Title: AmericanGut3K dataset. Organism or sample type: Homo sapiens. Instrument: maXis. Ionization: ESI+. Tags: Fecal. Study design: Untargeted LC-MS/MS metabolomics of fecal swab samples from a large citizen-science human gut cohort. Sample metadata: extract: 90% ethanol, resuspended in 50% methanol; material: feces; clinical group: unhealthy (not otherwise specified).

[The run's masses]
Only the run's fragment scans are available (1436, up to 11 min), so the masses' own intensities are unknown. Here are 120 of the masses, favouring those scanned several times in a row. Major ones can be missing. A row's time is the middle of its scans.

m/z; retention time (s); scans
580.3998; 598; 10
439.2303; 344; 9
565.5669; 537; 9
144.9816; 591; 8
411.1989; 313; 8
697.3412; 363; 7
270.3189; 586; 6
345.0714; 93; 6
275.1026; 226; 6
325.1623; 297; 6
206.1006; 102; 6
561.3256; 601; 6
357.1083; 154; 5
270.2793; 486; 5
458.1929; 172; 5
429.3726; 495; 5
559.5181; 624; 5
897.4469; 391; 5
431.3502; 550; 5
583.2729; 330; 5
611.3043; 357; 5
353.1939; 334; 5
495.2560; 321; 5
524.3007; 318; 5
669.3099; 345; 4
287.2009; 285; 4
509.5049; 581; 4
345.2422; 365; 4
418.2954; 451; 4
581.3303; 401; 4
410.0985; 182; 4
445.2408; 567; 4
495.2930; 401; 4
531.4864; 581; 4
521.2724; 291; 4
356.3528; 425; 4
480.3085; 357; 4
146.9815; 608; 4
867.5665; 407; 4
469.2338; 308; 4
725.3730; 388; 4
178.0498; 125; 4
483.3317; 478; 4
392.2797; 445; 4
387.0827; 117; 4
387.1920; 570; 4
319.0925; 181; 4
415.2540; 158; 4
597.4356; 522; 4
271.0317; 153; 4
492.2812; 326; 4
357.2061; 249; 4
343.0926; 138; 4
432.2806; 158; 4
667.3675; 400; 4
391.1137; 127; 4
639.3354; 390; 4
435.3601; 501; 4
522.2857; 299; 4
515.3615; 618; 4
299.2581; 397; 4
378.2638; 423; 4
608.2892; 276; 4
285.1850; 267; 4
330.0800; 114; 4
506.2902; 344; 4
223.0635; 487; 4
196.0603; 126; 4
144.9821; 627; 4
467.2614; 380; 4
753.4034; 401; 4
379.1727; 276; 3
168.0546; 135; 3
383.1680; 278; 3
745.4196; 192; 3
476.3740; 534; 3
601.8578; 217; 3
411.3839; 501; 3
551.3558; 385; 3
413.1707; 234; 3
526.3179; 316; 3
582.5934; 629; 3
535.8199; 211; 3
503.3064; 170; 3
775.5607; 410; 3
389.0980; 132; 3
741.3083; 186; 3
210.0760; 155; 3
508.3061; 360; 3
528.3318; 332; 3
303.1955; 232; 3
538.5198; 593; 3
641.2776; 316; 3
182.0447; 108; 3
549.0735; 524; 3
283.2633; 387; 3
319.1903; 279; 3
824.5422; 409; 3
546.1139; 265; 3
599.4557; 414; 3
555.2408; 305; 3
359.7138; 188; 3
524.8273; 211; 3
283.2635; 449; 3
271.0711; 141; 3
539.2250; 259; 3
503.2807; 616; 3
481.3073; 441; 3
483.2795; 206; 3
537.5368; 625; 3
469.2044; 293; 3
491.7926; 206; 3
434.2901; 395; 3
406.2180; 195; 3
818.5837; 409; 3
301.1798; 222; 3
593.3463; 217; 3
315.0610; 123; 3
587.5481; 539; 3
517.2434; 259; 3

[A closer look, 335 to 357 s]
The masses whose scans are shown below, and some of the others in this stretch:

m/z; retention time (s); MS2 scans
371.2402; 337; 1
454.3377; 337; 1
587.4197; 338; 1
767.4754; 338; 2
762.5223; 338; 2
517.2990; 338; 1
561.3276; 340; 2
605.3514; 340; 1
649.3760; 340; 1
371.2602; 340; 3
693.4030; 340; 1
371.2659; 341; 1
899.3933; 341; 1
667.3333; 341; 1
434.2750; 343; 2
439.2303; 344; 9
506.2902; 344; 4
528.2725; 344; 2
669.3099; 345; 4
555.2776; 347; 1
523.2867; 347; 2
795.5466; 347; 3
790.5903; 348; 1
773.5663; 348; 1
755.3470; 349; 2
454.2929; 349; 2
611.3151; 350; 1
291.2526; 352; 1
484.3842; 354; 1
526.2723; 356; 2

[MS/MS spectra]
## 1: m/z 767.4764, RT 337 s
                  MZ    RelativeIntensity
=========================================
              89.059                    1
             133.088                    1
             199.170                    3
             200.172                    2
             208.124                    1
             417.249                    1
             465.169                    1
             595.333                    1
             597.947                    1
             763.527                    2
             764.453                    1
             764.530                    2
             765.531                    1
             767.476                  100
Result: [M+Na]+ of C36H72O15; best candidate, uncertain: CCCCCCCCCC(=O)OCCOCCOCCOCCOCCOCCOCCOCCOCCOCCOCCOCCOCCO.

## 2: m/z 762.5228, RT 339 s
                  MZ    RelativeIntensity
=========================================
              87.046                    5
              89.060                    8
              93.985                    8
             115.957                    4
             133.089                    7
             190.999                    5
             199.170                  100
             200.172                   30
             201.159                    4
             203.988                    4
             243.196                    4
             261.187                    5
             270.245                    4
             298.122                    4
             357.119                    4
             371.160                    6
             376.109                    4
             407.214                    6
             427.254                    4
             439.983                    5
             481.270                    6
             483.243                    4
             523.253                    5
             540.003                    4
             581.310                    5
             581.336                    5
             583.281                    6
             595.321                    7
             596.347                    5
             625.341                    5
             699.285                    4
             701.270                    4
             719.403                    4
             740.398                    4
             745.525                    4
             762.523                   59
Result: Comes out with scan 1, and the two masses fit one molecule, C36H72O15, as [M+Na]+ there and [M+NH4]+ here. [M+NH4]+ of C36H72O15; best candidate, uncertain: CCCCCCCCCC(=O)OCCOCCOCCOCCOCCOCCOCCOCCOCCOCCOCCOCCOCCO. (p = 0.68). Likely class: Fatty Acyls. This scan alone may not settle the call.
Peak formulas, by exact mass:
- 89.060: C4H9O2+
- 199.170: C12H23O2+
- 243.196: C14H27O3+
- 298.122: C21H16NO+
- 427.254: C19H39O10+
- 762.523: C36H76NO15+ (precursor)
Ranked candidates for C36H72O15 [M+NH4]+:
- CCCCCCCCCC(=O)OCCOCCOCCOCCOCCOCCOCCOCCOCCOCCOCCOCCOCCO, p=0.68
- not listed, p=0.32

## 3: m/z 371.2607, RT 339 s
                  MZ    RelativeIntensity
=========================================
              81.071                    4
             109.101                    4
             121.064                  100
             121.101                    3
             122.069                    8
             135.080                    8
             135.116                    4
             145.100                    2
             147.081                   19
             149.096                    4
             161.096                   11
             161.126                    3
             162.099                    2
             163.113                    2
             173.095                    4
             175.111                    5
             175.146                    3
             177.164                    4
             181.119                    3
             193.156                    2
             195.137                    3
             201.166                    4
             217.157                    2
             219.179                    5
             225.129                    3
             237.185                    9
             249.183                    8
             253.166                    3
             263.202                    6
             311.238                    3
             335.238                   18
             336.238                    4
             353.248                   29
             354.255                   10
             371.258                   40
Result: [M+H]+ of C24H34O3; best candidate, uncertain: 3-Oxochola-1,4-dien-24-oic Acid, CC(CCC(=O)O)C1CCC2C3CCC4=CC(=O)C=CC4(C)C3CCC12C. (p = 0.62). Likely class: Steroids and steroid derivatives.
Peak formulas, by exact mass:
- 109.101: C8H13+
- 121.064: C8H9O+
- 135.080: C9H11O+
- 135.116: C10H15+
- 147.081: C10H11O+
- 149.096: C10H13O+
- 161.096: C11H13O+
- 175.111: C12H15O+
- 237.185: C15H25O2+
- 249.183: C16H25O2+
- 335.238: C24H31O+ (loss of 2 H2O)
- 353.248: C24H33O2+ (loss of H2O)
- 371.258: C24H35O3+ (precursor)
Ranked candidates for C24H34O3 [M+H]+:
- 3-Oxochola-1,4-dien-24-oic Acid, CC(CCC(=O)O)C1CCC2C3CCC4=CC(=O)C=CC4(C)C3CCC12C, p=0.62
- not listed, p=0.38

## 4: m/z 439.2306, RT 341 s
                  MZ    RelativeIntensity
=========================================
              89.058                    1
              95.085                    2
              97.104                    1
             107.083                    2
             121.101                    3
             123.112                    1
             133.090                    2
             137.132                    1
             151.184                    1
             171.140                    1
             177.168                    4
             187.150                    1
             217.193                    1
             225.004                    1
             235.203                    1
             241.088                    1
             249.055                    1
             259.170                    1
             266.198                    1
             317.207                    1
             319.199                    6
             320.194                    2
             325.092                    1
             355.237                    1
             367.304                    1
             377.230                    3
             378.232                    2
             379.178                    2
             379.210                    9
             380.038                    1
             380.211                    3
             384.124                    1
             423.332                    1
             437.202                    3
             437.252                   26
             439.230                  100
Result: Ion formula C21H36NaO8+; adduct and structure open. This scan alone may not settle the call.

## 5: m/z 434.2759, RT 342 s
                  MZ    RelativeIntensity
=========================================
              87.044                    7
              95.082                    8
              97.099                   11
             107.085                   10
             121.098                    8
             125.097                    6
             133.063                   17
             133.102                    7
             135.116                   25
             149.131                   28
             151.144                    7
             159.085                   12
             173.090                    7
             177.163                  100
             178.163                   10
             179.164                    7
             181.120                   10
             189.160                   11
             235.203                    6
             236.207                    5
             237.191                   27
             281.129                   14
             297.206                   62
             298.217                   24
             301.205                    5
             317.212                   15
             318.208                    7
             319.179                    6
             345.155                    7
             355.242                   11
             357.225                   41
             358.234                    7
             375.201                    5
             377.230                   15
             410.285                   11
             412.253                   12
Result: Ion formula C21H40NO8+; adduct and structure open. This scan alone may not settle the call. (p = 0.97).
Peak formulas, by exact mass:
- 87.044: C4H7O2+
- 107.085: C8H11+
- 135.116: C10H15+
- 149.131: C11H17+
- 177.163: C13H21+
- 297.206: C17H29O4+
- 298.217: C20H28NO+
- 317.212: C20H29O3+
- 357.225: C19H33O6+ (loss of C2H7NO2)
- 375.201: C18H31O8+ (loss of C3H9N)

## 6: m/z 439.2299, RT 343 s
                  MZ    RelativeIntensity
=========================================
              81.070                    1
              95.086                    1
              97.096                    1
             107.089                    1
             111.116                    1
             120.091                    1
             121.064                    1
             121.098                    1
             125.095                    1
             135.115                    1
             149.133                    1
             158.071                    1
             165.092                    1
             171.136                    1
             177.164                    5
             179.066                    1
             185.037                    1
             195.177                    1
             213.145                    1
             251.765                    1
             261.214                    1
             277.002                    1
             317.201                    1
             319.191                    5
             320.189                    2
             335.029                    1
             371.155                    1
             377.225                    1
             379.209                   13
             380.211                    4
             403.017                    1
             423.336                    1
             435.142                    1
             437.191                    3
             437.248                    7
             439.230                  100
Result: Ion formula C21H36NaO8+; adduct and structure open. This scan alone may not settle the call. (p = 0.92).
Peak formulas, by exact mass:
- 81.070: C6H9+
- 95.086: C7H11+
- 111.116: C8H15+
- 121.064: C8H9O+
- 149.133: C11H17+
- 177.164: C13H21+
- 213.145: C10H22NaO3+
- 319.191: C19H27O4+
- 379.209: C19H32NaO6+ (loss of C2H4O2)
- 439.230: C21H36NaO8+ (precursor)

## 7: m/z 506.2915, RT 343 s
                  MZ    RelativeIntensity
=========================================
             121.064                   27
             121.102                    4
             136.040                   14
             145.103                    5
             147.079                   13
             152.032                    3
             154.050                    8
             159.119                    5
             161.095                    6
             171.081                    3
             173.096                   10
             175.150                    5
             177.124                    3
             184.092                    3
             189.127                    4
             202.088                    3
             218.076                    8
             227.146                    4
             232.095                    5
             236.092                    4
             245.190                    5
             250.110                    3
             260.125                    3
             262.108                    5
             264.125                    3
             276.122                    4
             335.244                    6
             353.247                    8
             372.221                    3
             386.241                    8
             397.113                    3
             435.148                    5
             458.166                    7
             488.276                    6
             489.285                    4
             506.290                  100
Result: Formula: undetermined. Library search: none.

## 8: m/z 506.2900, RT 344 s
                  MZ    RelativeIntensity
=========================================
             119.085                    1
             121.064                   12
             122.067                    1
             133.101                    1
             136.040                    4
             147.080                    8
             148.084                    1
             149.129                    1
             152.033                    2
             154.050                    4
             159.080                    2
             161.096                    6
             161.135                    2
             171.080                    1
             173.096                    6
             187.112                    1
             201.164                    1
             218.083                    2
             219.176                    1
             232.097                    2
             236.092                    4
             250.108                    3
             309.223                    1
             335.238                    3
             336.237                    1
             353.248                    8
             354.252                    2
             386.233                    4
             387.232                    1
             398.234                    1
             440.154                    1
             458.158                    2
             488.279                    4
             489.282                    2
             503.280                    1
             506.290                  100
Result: Tentative composition C24H45NO8P+. This scan alone may not settle the call. (p = 0.60).
Peak formulas, by exact mass:
- 119.085: C9H11+
- 121.064: C8H9O+
- 133.101: C10H13+
- 136.040: C7H6NO2+
- 147.080: C10H11O+
- 154.050: C7H8NO3+
- 159.080: C11H11O+
- 161.096: C11H13O+
- 171.080: C12H11O+
- 173.096: C12H13O+
- 187.112: C13H15O+
- 201.164: C15H21+
- 232.097: C13H14NO3+
- 236.092: C12H14NO4+
- 250.108: C13H16NO4+
- 386.233: C23H32NO4+
- 488.279: C24H43NO7P+ (loss of H2O)
- 506.290: C24H45NO8P+ (precursor)

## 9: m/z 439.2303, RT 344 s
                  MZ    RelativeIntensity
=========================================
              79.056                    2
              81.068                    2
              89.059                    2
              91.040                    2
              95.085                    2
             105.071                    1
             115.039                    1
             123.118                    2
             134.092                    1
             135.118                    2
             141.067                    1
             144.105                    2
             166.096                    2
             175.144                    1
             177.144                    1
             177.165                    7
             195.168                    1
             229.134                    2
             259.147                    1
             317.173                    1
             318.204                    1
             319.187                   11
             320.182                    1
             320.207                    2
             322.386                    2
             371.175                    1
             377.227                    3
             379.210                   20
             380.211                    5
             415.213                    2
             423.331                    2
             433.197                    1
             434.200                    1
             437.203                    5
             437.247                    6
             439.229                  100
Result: Tentative composition C21H36NaO8+. (p = 0.83).
Peak formulas, by exact mass:
- 89.059: C4H9O2+
- 95.085: C7H11+
- 115.039: C5H7O3+
- 319.187: C17H28NaO4+
- 377.227: C20H34NaO5+ (loss of CH2O3)
- 439.229: C21H36NaO8+ (precursor)

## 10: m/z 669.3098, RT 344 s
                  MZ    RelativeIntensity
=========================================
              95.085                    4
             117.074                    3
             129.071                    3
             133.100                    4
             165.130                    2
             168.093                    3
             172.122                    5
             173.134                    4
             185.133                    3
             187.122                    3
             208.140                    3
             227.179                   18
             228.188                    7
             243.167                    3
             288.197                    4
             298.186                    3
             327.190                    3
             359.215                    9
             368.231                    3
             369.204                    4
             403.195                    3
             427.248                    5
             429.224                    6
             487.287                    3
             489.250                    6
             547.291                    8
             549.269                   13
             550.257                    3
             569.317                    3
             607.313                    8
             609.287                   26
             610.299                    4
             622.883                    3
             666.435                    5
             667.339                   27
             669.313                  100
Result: Tentative composition C31H50NaO14+. (p = 0.62).
Peak formulas, by exact mass:
- 95.085: C7H11+
- 133.100: C10H13+
- 168.093: C13H12+•
- 185.133: C14H17+
- 227.179: C17H23+
- 228.188: C17H24+•
- 327.190: C19H28NaO3+
- 368.231: C22H33NaO3+•
- 369.204: C21H30NaO4+
- 429.224: C23H34NaO6+
- 609.287: C29H46NaO12+ (loss of C2H4O2)
- 610.299: C31H46O12+•
- 669.313: C31H50NaO14+ (precursor)

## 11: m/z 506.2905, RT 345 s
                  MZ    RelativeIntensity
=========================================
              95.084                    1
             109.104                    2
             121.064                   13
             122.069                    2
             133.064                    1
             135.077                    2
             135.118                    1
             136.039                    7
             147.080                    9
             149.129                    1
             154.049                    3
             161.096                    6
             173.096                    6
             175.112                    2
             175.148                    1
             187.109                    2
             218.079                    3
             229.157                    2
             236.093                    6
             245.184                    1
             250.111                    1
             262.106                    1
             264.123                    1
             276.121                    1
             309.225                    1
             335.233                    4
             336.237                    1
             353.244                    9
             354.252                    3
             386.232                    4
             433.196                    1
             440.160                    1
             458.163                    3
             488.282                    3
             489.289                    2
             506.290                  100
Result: Tentative composition C24H45NO8P+. This scan alone may not settle the call. (p = 0.60).
Peak formulas, by exact mass:
- 121.064: C8H9O+
- 133.064: C9H9O+
- 136.039: C7H6NO2+
- 147.080: C10H11O+
- 154.049: C7H8NO3+
- 161.096: C11H13O+
- 173.096: C12H13O+
- 175.112: C12H15O+
- 175.148: C13H19+
- 262.106: C14H16NO4+
- 264.123: C14H18NO4+
- 335.233: C17H36O4P+
- 353.244: C17H38O5P+
- 386.232: C23H32NO4+
- 433.196: C20H34O8P+ (loss of C4H11N)
- 506.290: C24H45NO8P+ (precursor)

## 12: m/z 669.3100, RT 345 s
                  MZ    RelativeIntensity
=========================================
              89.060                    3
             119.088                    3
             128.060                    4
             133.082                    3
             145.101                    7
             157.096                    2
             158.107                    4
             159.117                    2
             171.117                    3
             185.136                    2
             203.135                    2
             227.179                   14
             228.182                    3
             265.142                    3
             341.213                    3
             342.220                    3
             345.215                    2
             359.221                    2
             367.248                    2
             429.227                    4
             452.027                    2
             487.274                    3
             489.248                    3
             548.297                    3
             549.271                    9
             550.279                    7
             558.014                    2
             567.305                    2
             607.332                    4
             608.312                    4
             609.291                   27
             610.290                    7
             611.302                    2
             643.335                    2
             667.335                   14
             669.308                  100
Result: Tentative composition C31H50NaO14+. (p = 0.71).
Peak formulas, by exact mass:
- 89.060: C4H9O2+
- 145.101: C11H13+
- 159.117: C12H15+
- 171.117: C13H15+
- 227.179: C17H23+
- 359.221: C22H31O4+
- 367.248: C21H35O5+
- 487.274: C21H43O12+
- 549.271: C29H41O10+
- 550.279: C29H42O10+•
- 608.312: C30H49NaO11+•
- 609.291: C31H45O12+
- 669.308: C31H50NaO14+ (precursor)

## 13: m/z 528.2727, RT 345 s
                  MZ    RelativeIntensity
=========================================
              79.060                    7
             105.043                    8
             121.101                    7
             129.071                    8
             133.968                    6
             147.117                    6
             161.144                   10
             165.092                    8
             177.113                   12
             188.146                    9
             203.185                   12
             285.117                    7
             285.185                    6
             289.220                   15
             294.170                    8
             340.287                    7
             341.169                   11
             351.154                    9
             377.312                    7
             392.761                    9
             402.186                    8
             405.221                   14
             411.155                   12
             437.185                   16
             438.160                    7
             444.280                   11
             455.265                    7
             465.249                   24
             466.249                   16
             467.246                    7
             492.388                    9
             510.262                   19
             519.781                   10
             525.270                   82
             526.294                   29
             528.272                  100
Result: Mass differences fit H2O to 510.262. Small ions: 147.117 C11H15+, 129.071 C10H9+, 121.101 C9H13+. Formula: undetermined. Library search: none.

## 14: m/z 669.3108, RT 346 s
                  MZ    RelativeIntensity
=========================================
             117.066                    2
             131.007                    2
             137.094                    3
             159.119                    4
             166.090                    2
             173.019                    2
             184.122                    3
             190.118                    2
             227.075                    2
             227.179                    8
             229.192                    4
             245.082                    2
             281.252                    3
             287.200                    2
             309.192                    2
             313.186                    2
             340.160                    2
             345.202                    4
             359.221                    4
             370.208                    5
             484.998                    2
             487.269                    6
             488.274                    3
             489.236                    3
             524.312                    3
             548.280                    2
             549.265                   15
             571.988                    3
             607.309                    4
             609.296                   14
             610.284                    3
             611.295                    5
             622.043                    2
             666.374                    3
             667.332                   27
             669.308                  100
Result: Tentative composition C31H50NaO14+. This scan alone may not settle the call.

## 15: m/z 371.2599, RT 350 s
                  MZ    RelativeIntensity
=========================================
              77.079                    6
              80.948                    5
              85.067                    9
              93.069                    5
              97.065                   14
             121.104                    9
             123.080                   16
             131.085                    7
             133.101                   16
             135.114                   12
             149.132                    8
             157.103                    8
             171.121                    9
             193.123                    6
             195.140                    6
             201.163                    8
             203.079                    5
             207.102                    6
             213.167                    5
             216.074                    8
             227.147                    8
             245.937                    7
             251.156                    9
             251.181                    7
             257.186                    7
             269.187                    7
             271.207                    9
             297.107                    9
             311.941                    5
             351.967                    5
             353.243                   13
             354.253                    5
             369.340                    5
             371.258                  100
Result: Ion formula C24H35O3+; adduct and structure open. This scan alone may not settle the call.

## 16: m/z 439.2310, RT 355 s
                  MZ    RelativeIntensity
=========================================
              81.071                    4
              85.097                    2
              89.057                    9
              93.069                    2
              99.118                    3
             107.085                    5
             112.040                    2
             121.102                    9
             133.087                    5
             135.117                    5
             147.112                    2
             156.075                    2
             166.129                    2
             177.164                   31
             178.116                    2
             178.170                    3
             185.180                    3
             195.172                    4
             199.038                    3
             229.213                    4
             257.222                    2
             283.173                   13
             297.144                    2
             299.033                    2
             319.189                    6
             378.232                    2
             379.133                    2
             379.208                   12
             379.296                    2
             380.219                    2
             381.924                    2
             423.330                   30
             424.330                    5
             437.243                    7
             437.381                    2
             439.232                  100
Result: Tentative composition C21H36NaO8+. This scan alone may not settle the call. (p = 0.79).
Peak formulas, by exact mass:
- 93.069: C7H9+
- 107.085: C8H11+
- 121.102: C9H13+
- 133.087: C6H13O3+
- 135.117: C10H15+
- 177.164: C13H21+
- 195.172: C11H24NaO+
- 199.038: C12H7O3+
- 283.173: C12H27O7+
- 379.208: C19H32NaO6+ (loss of C2H4O2)
- 439.232: C21H36NaO8+ (precursor)

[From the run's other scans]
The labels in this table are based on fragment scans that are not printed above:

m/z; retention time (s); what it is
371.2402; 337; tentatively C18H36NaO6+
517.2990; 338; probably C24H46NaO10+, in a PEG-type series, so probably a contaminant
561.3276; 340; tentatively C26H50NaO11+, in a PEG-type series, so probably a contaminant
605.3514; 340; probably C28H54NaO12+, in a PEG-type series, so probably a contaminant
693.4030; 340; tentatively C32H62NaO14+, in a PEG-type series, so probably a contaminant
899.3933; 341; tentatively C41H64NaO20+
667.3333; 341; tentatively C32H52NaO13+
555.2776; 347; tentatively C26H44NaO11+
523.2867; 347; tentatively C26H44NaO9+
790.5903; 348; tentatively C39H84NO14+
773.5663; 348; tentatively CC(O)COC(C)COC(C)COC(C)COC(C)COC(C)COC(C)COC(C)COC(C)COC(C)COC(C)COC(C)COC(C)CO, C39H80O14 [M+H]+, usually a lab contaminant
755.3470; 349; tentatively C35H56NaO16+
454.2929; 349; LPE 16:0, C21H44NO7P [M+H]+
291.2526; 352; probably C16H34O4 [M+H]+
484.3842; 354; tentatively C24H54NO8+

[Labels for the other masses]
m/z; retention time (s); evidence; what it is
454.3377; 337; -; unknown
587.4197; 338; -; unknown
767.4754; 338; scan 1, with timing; probably [M+Na]+ of the molecule that gives 762.5223 (C36H72O15), usually a lab contaminant
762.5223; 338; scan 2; tentatively CCCCCCCCCC(=O)OCCOCCOCCOCCOCCOCCOCCOCCOCCOCCOCCOCCOCCO, C36H72O15 [M+NH4]+, usually a lab contaminant
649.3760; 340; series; probably a PEG-type polymer or detergent, one of a series 44.026 Da apart in neutral mass
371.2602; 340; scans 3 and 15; tentatively 3-Oxochola-1,4-dien-24-oic Acid, C24H34O3 [M+H]+
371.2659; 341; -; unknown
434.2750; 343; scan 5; probably C21H40NO8+
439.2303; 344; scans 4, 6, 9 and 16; probably C21H36NaO8+
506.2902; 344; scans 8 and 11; tentatively C24H45NO8P+
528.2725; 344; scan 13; unknown
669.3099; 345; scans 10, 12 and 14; tentatively C31H50NaO14+
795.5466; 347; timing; probably [M+Na]+ of the molecule that gives 773.5663 (C39H80O14), usually a lab contaminant
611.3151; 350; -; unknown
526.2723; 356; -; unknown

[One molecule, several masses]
- At 338 s, 2 masses probably come from one molecule, tentatively CCCCCCCCCC(=O)OCCOCCOCCOCCOCCOCCOCCOCCOCCOCCOCCOCCOCCO (C36H72O15), usually a lab contaminant: 762.5223 [M+NH4]+ and 767.4754 [M+Na]+.
- At 348 s, 2 masses probably come from one molecule, tentatively CC(O)COC(C)COC(C)COC(C)COC(C)COC(C)COC(C)COC(C)COC(C)COC(C)COC(C)COC(C)COC(C)CO (C39H80O14), usually a lab contaminant: 773.5663 [M+H]+ and 795.5466 [M+Na]+.